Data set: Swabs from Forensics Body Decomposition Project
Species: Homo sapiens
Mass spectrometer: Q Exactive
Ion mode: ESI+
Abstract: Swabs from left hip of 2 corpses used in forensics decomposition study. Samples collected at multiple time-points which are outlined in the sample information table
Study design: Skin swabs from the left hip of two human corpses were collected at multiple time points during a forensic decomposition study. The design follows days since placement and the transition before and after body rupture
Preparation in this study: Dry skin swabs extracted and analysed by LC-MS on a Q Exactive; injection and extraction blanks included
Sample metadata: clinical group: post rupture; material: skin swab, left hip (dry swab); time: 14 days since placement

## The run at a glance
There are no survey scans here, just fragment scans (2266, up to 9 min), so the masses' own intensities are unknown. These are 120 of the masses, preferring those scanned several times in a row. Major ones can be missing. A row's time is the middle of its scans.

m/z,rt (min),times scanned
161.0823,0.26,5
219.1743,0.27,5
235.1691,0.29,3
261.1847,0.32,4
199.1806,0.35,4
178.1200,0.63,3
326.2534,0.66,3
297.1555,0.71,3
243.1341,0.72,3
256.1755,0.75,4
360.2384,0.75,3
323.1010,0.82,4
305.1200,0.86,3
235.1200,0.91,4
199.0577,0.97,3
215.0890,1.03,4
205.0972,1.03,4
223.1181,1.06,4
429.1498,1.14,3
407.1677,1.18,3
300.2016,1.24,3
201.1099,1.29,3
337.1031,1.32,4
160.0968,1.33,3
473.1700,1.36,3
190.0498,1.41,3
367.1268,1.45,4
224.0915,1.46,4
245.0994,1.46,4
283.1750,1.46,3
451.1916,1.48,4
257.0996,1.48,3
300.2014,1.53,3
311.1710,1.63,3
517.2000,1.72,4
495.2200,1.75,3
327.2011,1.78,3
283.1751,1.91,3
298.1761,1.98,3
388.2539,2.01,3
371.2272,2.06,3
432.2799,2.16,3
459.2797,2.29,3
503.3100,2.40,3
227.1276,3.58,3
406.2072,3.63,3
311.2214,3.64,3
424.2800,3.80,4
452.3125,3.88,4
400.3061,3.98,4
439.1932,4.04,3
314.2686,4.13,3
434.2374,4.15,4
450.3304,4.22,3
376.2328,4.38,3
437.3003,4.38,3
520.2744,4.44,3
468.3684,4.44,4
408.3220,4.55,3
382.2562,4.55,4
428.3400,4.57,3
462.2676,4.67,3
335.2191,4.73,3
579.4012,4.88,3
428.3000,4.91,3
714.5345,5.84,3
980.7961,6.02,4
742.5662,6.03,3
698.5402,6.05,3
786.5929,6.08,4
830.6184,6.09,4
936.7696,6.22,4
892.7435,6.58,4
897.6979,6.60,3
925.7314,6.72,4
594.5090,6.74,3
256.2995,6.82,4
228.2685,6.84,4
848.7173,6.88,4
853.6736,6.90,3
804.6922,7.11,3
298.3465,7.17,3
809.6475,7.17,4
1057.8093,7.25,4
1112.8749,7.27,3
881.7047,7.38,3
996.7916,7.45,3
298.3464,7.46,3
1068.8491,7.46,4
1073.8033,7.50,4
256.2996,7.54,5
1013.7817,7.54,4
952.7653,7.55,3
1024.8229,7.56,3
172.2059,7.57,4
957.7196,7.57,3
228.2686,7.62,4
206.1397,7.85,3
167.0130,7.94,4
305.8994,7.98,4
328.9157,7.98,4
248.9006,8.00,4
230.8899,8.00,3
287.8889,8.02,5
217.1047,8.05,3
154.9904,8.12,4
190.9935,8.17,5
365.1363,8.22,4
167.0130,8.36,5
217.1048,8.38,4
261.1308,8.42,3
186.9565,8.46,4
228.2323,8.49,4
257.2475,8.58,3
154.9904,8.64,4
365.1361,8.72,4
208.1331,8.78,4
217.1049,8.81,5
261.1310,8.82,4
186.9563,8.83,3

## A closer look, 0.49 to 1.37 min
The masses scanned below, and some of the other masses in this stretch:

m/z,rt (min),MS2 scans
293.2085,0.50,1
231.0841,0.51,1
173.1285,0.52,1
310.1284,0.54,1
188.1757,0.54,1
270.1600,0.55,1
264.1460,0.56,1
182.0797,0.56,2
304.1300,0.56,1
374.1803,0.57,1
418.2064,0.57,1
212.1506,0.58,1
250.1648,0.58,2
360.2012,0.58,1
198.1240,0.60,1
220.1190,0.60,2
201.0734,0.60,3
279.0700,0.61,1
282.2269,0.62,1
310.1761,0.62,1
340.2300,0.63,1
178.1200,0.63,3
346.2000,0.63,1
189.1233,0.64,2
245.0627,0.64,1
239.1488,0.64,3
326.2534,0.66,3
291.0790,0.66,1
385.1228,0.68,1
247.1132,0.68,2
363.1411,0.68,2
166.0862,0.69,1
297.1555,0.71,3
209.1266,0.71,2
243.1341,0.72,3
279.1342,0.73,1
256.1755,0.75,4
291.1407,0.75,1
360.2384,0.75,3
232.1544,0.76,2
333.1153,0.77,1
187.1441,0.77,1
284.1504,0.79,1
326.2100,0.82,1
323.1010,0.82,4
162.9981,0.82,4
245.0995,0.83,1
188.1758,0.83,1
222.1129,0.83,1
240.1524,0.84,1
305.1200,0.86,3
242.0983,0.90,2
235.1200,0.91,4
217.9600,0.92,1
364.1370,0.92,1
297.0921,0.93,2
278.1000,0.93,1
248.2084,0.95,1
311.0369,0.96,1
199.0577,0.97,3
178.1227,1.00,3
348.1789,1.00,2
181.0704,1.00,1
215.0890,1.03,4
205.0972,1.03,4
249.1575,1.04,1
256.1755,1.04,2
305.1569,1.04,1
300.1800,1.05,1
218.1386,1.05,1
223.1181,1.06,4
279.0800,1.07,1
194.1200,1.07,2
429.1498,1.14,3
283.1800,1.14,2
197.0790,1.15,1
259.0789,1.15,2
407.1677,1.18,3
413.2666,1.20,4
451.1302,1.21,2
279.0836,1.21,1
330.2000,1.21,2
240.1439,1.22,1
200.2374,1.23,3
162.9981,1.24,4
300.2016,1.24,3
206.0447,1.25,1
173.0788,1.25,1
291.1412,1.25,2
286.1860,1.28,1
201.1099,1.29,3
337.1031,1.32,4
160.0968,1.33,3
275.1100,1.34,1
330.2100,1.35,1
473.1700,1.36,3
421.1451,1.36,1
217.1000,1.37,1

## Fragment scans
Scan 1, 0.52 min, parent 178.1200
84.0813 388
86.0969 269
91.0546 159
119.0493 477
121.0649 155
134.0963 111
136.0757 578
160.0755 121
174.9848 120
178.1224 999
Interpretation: C11H16NO+; most likely C11H15NO as [M+H]+. No structure assigned. Confidence 0.86.
Fragment ions:
  84.0813 C5H10N+ (loss of C6H6O)
  86.0969 C5H12N+ (loss of C6H4O)
  91.0546 C7H7+ (loss of C4H9NO)
  119.0493 C8H7O+ (loss of C3H9N)
  121.0649 C8H9O+ (loss of C3H7N)
  134.0963 C9H12N+ (loss of C2H4O)
  136.0757 C8H10NO+ (loss of C3H6)
  178.1224 C11H16NO+ precursor

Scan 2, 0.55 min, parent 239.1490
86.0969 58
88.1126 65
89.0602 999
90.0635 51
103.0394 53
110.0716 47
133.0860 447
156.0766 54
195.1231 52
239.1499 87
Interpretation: [M+H]+ of C10H22O6, probably pentaethylene glycol, OCCOCCOCCOCCOCCO. Confidence 0.86. Class: Organooxygen compounds.
Fragment ions:
  89.0602 C4H9O2+
  103.0394 C4H7O3+
  195.1231 C8H19O5+ (loss of C2H4O)
  239.1499 C10H23O6+ precursor
Ranked candidates for C10H22O6 [M+H]+:
  pentaethylene glycol, OCCOCCOCCOCCOCCO 86%
  not listed 14%

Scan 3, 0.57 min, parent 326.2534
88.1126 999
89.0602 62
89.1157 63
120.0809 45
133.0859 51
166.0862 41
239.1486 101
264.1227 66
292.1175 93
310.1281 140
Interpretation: By mass alone: 89.0602 C4H9O2+, 88.1126 C5H14N+.

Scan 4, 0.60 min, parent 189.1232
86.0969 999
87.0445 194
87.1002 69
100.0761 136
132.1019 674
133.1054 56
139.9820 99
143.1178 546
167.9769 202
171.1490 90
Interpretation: C8H17N2O3+; most likely C8H16N2O3 as [M+H]+. No structure assigned. Confidence 0.96. Class: Carboxylic acids and derivatives.
Fragment ions:
  86.0969 C5H12N+
  87.0445 C4H7O2+
  100.0761 C5H10NO+ (loss of C3H7NO2)
  132.1019 C6H14NO2+ (loss of C2H3NO)
  143.1178 C7H15N2O+ (loss of CH2O2)
Ranked candidates for C8H16N2O3 [M+H]+:
  Gly-Leu, CC(C)CC(NC(=O)CN)C(=O)O 34%
  Gly-Ile, CCC(C)C(NC(=O)CN)C(=O)O 8%
  not listed 58%

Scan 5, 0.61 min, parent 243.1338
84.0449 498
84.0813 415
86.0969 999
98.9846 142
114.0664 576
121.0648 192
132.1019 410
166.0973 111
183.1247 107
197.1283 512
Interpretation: C11H19N2O4+; most likely C11H18N2O4 as [M+H]+. No structure assigned. Confidence 0.87.
Fragment ions:
  84.0449 C4H6NO+
  84.0813 C5H10N+
  86.0969 C5H12N+
  121.0648 C8H9O+
  132.1019 C6H14NO2+
  197.1283 C10H17N2O2+ (loss of CH2O2)
Ranked candidates for C11H18N2O4 [M+H]+:
  Pyroglutamylleucine, CC(C)CC(NC(=O)C1CCC(=O)N1)C(=O)O 7%
  PyroglutamylIsoleucine, CCC(C)C(NC(=O)C1CCC(=O)N1)C(=O)O 5%
  not listed 88%

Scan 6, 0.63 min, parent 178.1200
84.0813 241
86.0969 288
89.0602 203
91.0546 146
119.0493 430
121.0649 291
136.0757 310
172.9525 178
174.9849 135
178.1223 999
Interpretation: C11H16NO+; most likely C11H15NO as [M+H]+. No structure assigned. Confidence 0.86.
Fragment ions:
  84.0813 C5H10N+ (loss of C6H6O)
  86.0969 C5H12N+ (loss of C6H4O)
  91.0546 C7H7+ (loss of C4H9NO)
  119.0493 C8H7O+ (loss of C3H9N)
  121.0649 C8H9O+ (loss of C3H7N)
  136.0757 C8H10NO+ (loss of C3H6)
  178.1223 C11H16NO+ precursor

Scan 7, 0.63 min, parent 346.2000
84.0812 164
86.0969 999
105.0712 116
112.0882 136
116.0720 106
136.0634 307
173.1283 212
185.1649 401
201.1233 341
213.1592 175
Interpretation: By mass alone: 86.0969 C5H12N+, 84.0812 C5H10N+. Possible markers: 86.0969 (leucine or isoleucine immonium), 84.0812 (lysine or pipecolate immonium).

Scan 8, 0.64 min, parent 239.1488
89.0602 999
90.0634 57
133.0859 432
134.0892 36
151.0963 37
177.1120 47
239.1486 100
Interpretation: Ion formula C10H23O6+; adduct and structure open. Confidence 1.00. Class: Organooxygen compounds.
Fragment ions:
  89.0602 C4H9O2+
  177.1120 C8H17O4+ (loss of C2H6O2)
  239.1486 C10H23O6+ precursor

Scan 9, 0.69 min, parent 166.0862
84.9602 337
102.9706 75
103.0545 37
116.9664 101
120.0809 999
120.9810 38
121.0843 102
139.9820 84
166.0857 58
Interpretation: Ion formula C9H12NO2+; adduct and structure open. Possibly formed in the source. Confidence 1.00.
Fragment ions:
  120.0809 C8H10N+ (loss of CH2O2)
  166.0857 C9H12NO2+ precursor

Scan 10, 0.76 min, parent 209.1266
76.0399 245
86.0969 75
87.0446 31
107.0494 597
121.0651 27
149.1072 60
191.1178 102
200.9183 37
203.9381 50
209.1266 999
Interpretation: [M+Na]+ of C9H18N2O2, probably N-(5-acetamidopentyl)acetamide, CC(=O)NCCCCCNC(C)=O. Confidence 0.85. Class: Carboxylic acids and derivatives. Another ion of the same compound would help confirm this.
Fragment ions:
  76.0399 C2H6NO2+
  86.0969 C5H12N+
  87.0446 C4H7O2+
  107.0494 C7H7O+
  121.0651 C8H9O+
  149.1072 C9H13N2+
  209.1266 C9H18N2NaO2+ precursor

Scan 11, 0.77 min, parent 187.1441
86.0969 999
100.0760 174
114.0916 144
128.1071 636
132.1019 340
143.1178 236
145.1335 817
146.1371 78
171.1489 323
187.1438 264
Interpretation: Appears at about the same time as scan 10, and together they fit one molecule, C9H18N2O2, as [M+Na]+ there and [M+H]+ here. Tentative: N-(5-acetamidopentyl)acetamide (C9H18N2O2, [M+H]+), CC(=O)NCCCCCNC(C)=O, or a close isomer.
Fragment ions:
  86.0969 C5H12N+
  114.0916 C6H12NO+ (loss of C3H7NO)
  128.1071 C7H14NO+ (loss of C2H5NO)
  145.1335 C7H17N2O+ (loss of C2H2O)
  187.1438 C9H19N2O2+ precursor

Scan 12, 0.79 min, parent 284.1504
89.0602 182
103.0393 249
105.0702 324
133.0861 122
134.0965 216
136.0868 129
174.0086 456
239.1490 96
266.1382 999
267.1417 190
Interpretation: C14H22NO5+; most likely C14H21NO5 as [M+H]+. No structure assigned. Confidence 0.86.
Fragment ions:
  89.0602 C4H9O2+
  103.0393 C4H7O3+
  105.0702 C8H9+
  134.0965 C9H12N+
  266.1382 C14H20NO4+ (loss of H2O)

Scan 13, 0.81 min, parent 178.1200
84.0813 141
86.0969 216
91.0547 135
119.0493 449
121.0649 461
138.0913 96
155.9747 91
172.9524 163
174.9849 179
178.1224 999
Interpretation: C11H16NO+; most likely C11H15NO as [M+H]+. No structure assigned. Confidence 0.84.
Fragment ions:
  84.0813 C5H10N+ (loss of C6H6O)
  86.0969 C5H12N+ (loss of C6H4O)
  91.0547 C7H7+ (loss of C4H9NO)
  119.0493 C8H7O+ (loss of C3H9N)
  121.0649 C8H9O+ (loss of C3H7N)
  138.0913 C8H12NO+ (loss of C3H4)
  178.1224 C11H16NO+ precursor

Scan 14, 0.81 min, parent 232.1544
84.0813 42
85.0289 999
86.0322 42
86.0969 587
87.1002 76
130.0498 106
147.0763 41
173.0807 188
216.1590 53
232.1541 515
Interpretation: acylcarnitine; CAR 4:0; C11H21NO4; [M+H]+.
Fragment ions:
  84.0813 C5H10N+
  85.0289 C4H5O2+
  86.0969 C5H12N+
  130.0498 C5H8NO3+
  173.0807 C8H13O4+ (loss of C3H9N)
  232.1541 C11H22NO4+ precursor

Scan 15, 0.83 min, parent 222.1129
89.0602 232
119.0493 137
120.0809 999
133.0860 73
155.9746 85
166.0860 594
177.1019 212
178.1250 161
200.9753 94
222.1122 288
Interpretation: C12H16NO3+; most likely C12H15NO3 as [M+H]+. No structure assigned. Confidence 0.94. Class: Carboxylic acids and derivatives.
Fragment ions:
  119.0493 C8H7O+
  120.0809 C8H10N+
  166.0860 C9H12NO2+ (loss of C3H4O)
  222.1122 C12H16NO3+ precursor
Ranked candidates for C12H15NO3 [M+H]+:
  3-phenyl-2-(propanoylamino)propanoic acid, CCC(=O)NC(Cc1ccccc1)C(=O)O 46%
  not listed 54%

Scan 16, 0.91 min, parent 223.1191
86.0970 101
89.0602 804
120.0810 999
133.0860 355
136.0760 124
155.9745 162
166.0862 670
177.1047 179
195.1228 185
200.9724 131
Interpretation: By mass alone: 120.0810 C8H10N+, 89.0602 C4H9O2+, 86.0970 C5H12N+. Possible markers: 120.0810 (phenylalanine immonium), 89.0602 (polyethylene glycol unit).

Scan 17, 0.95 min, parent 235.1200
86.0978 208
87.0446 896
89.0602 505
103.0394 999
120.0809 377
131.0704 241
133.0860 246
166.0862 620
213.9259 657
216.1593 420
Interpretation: By mass alone: 120.0809 C8H10N+, 103.0394 C4H7O3+, 89.0602 C4H9O2+, 87.0446 C4H7O2+. Possible markers: 120.0809 (phenylalanine immonium), 89.0602 (polyethylene glycol unit).

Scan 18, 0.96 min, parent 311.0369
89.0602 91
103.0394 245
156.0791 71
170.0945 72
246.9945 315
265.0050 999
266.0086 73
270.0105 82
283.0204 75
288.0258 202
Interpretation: By mass alone: 103.0394 C4H7O3+, 89.0602 C4H9O2+.

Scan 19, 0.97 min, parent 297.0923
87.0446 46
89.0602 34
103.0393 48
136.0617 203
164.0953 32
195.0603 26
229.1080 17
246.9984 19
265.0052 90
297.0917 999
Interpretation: By mass alone: 103.0393 C4H7O3+, 89.0602 C4H9O2+, 87.0446 C4H7O2+. Possible markers: 89.0602 (polyethylene glycol unit).

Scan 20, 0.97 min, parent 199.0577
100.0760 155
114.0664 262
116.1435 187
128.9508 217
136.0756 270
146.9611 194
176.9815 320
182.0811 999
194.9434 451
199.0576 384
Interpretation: Not annotated.

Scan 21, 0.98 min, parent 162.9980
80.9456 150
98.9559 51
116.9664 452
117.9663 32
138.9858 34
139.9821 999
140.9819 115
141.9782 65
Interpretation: Likely inorganic or metal-containing ion. Confidence 0.80.

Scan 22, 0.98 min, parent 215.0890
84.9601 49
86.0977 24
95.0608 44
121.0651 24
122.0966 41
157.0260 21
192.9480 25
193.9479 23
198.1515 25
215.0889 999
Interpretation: By mass alone: 122.0966 C8H12N+, 95.0608 C5H7N2+.

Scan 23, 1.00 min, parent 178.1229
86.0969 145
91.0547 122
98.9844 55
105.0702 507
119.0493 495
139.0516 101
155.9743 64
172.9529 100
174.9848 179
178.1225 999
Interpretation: C11H16NO+; most likely C11H15NO as [M+H]+. No structure assigned. Confidence 0.80.
Fragment ions:
  86.0969 C5H12N+ (loss of C6H4O)
  91.0547 C7H7+ (loss of C4H9NO)
  105.0702 C8H9+ (loss of C3H7NO)
  119.0493 C8H7O+ (loss of C3H9N)
  178.1225 C11H16NO+ precursor

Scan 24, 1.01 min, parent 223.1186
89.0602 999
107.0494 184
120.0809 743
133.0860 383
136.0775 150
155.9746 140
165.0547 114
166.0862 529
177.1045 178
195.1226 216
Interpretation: By mass alone: 120.0809 C8H10N+, 89.0602 C4H9O2+. Possible markers: 120.0809 (phenylalanine immonium), 89.0602 (polyethylene glycol unit).

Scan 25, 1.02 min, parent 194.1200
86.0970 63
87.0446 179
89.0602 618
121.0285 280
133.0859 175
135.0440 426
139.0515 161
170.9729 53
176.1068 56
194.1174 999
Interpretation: C11H16NO2+; most likely C11H15NO2 as [M+H]+. No structure assigned. Confidence 0.84.
Fragment ions:
  86.0970 C5H12N+
  87.0446 C4H7O2+
  121.0285 C7H5O2+ (loss of C4H11N)
  135.0440 C8H7O2+ (loss of C3H9N)
  176.1068 C11H14NO+ (loss of H2O)
  194.1174 C11H16NO2+ precursor

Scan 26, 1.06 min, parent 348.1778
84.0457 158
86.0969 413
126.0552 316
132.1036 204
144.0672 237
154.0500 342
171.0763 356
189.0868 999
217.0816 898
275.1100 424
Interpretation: C14H26N3O7+; most likely C14H25N3O7 as [M+H]+. No structure assigned. Confidence 0.95.
Fragment ions:
  86.0969 C5H12N+
  126.0552 C6H8NO2+
  154.0500 C7H8NO3+
  171.0763 C7H11N2O3+
  189.0868 C7H13N2O4+
  217.0816 C8H13N2O5+
  275.1100 C10H17N3O6+•

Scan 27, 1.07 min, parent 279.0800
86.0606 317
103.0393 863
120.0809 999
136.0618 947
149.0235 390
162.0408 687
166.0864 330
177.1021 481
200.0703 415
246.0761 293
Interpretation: By mass alone: 120.0809 C8H10N+, 86.0606 C4H8NO+. Possible markers: 120.0809 (phenylalanine immonium).

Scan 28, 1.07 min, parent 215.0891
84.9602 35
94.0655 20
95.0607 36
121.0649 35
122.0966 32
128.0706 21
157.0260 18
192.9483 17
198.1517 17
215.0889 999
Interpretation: By mass alone: 122.0966 C8H12N+, 95.0607 C5H7N2+, 94.0655 C6H8N+.

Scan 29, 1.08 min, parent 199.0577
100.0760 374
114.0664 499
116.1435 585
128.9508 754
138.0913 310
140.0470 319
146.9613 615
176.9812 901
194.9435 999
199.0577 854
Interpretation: Unassigned.

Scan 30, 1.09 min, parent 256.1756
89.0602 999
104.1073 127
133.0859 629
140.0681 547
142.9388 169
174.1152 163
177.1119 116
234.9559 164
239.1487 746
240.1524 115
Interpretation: Likely pentaethylene glycol, OCCOCCOCCOCCOCCO or a close isomer (C10H22O6, [M+NH4]+). Confidence 0.73. Class: Organooxygen compounds.
Fragment ions:
  89.0602 C4H9O2+
  177.1119 C8H17O4+
  239.1487 C10H23O6+ (loss of NH3)
Ranked candidates for C10H22O6 [M+NH4]+:
  pentaethylene glycol, OCCOCCOCCOCCOCCO 39%
  not listed 61%

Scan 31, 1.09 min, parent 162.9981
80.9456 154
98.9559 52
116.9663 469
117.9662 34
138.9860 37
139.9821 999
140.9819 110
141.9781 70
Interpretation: Likely inorganic or metal-containing ion. Confidence 0.80.

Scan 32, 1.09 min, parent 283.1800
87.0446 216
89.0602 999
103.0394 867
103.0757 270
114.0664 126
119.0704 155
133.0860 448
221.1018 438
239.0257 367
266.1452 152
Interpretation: By mass alone: 119.0704 C5H11O3+, 103.0757 C5H11O2+, 89.0602 C4H9O2+. Possible markers: 89.0602 (polyethylene glycol unit).

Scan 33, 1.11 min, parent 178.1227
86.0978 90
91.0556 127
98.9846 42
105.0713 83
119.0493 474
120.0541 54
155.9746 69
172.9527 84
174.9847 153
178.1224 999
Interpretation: Ion formula C11H16NO+; adduct and structure open. A better scan would help confirm this.

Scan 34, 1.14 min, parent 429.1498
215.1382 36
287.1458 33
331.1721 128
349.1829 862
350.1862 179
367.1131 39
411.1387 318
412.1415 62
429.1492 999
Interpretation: C14H31NaO11P+; most likely C14H31O11P as [M+Na]+. No structure assigned. Confidence 0.93.
Fragment ions:
  331.1721 C14H28NaO7+ (loss of H3PO4)
  349.1829 C14H30NaO8+ (loss of HPO3)
  367.1131 C12H25NaO9P+ (loss of C2H6O2)
  411.1387 C14H29NaO10P+ (loss of H2O)
  429.1492 C14H31NaO11P+ precursor
Ranked candidates for C14H31O11P [M+Na]+:
  O=P(O)(O)OCCOCCOCCOCCOCCOCCOCCO (in silico) 23%
  not listed 77%

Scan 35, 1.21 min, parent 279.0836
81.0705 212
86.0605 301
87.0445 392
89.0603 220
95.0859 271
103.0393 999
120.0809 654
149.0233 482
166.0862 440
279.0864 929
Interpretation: By mass alone: 120.0809 C8H10N+, 103.0393 C4H7O3+, 95.0859 C7H11+, 89.0603 C4H9O2+, 87.0445 C4H7O2+, 86.0605 C4H8NO+, 81.0705 C6H9+. Possible markers: 120.0809 (phenylalanine immonium), 89.0603 (polyethylene glycol unit).

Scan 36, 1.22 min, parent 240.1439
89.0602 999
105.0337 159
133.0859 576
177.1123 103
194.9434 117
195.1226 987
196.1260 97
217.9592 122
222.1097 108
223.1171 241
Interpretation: Ion formula C9H22NO6+; adduct and structure open. Confidence 1.00. Class: Carboxylic acids and derivatives.
Fragment ions:
  89.0602 C4H9O2+
  105.0337 C7H5O+
  177.1123 C8H17O4+ (loss of CH5NO2)
  195.1226 C8H19O5+ (loss of CH3NO)
  223.1171 C9H19O6+ (loss of NH3)

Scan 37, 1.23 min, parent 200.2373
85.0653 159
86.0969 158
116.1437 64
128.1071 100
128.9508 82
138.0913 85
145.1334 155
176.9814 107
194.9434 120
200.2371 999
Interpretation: Likely inorganic or metal-containing ion. A better scan would help confirm this. Confidence 0.78.

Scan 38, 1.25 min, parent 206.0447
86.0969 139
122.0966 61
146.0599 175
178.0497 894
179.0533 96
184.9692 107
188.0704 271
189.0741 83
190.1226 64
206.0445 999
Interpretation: C10H8NO4+; most likely C10H7NO4 as [M+H]+. No structure assigned. Confidence 0.96.
Fragment ions:
  178.0497 C9H8NO3+ (loss of CO)
  206.0445 C10H8NO4+ precursor
Ranked candidates for C10H7NO4 [M+H]+:
  xanthurenic acid, O=C(O)c1cc(O)c2cccc(O)c2n1 19%
  6-hydroxykynurenic acid, O=C(O)c1cc(=O)c2cc(O)ccc2[nH]1 6%
  not listed 75%

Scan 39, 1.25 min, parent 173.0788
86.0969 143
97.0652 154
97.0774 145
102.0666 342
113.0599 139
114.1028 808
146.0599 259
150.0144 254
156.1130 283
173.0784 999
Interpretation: Unassigned.

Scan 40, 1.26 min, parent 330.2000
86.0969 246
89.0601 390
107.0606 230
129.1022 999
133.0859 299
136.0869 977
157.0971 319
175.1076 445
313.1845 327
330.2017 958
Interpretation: By mass alone: 136.0869 C7H10N3+, 107.0606 C6H7N2+, 89.0601 C4H9O2+, 86.0969 C5H12N+. Possible markers: 89.0601 (polyethylene glycol unit), 86.0969 (leucine or isoleucine immonium).

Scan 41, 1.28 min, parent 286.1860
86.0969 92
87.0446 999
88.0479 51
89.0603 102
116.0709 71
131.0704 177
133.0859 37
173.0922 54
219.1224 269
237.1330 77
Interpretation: Best ion formula, uncertain: C11H28NO7+. Confidence 0.71.
Fragment ions:
  87.0446 C4H7O2+
  89.0603 C4H9O2+
  131.0704 C6H11O3+
  219.1224 C10H19O5+
  237.1330 C10H21O6+
Ranked candidates for C11H24O7 [M+NH4]+:
  COC(O)COCCOCCOCCOCCO 15%
  not listed 85%

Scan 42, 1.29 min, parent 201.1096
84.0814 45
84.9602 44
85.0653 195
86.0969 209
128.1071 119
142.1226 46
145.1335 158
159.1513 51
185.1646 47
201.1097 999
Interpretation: No annotation.

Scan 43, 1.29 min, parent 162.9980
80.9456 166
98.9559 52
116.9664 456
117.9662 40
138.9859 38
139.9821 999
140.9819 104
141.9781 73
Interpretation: Likely inorganic or metal-containing ion. Confidence 0.80.

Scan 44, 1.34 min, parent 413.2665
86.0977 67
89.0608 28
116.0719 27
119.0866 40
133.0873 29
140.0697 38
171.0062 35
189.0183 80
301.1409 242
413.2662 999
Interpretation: By mass alone: 119.0866 C9H11+.

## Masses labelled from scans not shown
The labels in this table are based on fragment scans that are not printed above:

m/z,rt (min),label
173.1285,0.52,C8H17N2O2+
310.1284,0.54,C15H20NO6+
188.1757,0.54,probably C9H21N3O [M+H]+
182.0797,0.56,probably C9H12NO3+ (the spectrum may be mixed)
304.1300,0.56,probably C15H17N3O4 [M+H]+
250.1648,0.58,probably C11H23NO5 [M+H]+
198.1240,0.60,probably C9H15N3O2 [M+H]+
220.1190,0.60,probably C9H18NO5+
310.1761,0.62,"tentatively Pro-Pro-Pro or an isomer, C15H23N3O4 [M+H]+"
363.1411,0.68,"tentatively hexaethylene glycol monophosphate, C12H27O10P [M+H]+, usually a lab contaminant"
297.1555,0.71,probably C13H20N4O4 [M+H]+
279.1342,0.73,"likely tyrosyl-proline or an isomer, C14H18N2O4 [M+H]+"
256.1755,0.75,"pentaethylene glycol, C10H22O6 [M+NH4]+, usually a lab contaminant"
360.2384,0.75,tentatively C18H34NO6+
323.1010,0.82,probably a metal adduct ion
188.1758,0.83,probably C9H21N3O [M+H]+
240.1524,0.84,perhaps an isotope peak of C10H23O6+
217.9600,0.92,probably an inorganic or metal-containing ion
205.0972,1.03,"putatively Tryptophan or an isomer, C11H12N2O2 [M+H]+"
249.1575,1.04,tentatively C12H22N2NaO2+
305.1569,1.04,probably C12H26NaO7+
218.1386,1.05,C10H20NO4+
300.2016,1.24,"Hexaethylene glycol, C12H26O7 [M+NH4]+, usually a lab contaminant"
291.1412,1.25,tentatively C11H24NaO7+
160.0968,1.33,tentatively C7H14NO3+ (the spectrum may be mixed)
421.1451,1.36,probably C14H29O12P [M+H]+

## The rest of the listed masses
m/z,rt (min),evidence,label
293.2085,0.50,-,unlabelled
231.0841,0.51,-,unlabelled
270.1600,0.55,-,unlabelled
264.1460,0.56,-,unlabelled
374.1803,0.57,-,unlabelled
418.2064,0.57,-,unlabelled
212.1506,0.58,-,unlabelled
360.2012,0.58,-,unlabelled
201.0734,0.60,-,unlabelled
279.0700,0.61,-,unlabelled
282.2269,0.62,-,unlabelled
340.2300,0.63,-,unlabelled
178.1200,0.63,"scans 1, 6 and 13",probably C11H15NO [M+H]+
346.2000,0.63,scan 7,unlabelled
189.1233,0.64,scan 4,probably C8H16N2O3 [M+H]+
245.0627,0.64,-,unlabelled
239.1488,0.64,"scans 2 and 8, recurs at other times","likely pentaethylene glycol, C10H22O6 [M+H]+, usually a lab contaminant (perhaps background, or a peak's tail)"
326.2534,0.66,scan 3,unlabelled
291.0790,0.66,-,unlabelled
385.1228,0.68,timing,"probably [M+Na]+ of the molecule that gives 363.1411 (tentatively hexaethylene glycol monophosphate), usually a lab contaminant"
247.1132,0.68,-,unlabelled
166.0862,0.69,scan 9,C9H12NO2+
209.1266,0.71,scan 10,"likely N-(5-acetamidopentyl)acetamide, C9H18N2O2 [M+Na]+"
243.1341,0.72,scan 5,probably C11H18N2O4 [M+H]+
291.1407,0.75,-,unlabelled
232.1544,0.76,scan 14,"CAR 4:0, C11H21NO4 [M+H]+"
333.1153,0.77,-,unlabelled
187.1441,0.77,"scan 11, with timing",probably [M+H]+ of the molecule that gives 209.1266 (likely N-(5-acetamidopentyl)acetamide)
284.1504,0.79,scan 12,probably C14H21NO5 [M+H]+
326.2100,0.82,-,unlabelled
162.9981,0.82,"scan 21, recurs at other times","probably an inorganic or metal-containing ion (perhaps background, or a peak's tail)"
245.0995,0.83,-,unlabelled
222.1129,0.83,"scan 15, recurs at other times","probably C12H15NO3 [M+H]+ (perhaps background, or a peak's tail)"
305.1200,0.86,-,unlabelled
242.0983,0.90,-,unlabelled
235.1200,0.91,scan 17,unlabelled
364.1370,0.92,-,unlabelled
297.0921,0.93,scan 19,unlabelled
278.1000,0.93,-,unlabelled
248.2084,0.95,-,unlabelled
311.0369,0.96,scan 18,unlabelled
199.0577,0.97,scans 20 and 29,unlabelled
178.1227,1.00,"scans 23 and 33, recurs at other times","probably C11H15NO [M+H]+ (perhaps background, or a peak's tail)"
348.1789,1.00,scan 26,probably C14H25N3O7 [M+H]+
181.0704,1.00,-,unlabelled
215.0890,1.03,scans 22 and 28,unlabelled
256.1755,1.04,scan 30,"likely pentaethylene glycol or an isomer, C10H22O6 [M+NH4]+, usually a lab contaminant"
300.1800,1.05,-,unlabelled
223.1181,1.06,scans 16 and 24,unlabelled
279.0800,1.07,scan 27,unlabelled
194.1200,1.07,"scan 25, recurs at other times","probably C11H15NO2 [M+H]+ (perhaps background, or a peak's tail)"
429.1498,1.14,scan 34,probably C14H31O11P [M+Na]+
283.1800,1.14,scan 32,unlabelled
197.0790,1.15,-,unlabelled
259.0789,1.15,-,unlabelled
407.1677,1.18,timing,probably [M+H]+ of the molecule that gives 429.1498 (C14H31O11P)
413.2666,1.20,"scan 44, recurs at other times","unlabelled (perhaps background, or a peak's tail)"
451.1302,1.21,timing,probably [M+2Na-H]+ of the molecule that gives 429.1498 (C14H31O11P)
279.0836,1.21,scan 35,unlabelled
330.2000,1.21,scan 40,unlabelled
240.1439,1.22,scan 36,C9H22NO6+
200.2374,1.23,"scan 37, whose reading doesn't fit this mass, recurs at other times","unlabelled (perhaps background, or a peak's tail)"
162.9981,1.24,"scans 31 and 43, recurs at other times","probably an inorganic or metal-containing ion (perhaps background, or a peak's tail)"
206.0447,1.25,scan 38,probably C10H7NO4 [M+H]+
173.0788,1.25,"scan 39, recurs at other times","unlabelled (perhaps background, or a peak's tail)"
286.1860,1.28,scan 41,tentatively C11H28NO7+
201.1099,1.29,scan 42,unlabelled
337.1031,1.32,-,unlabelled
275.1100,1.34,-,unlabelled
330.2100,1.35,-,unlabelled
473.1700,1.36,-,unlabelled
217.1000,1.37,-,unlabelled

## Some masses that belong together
- At 0.68 min, 2 masses probably come from one molecule, tentatively hexaethylene glycol monophosphate (C12H27O10P), usually a lab contaminant: 363.1411 [M+H]+ and 385.1228 [M+Na]+.
- At 0.71 min, 2 masses probably come from one molecule, likely N-(5-acetamidopentyl)acetamide (C9H18N2O2): 209.1266 [M+Na]+ and 187.1441 [M+H]+.
- At 1.14 min, 3 masses probably come from one molecule, C14H31O11P: 429.1498 [M+Na]+, 407.1677 [M+H]+ and 451.1302 [M+2Na-H]+.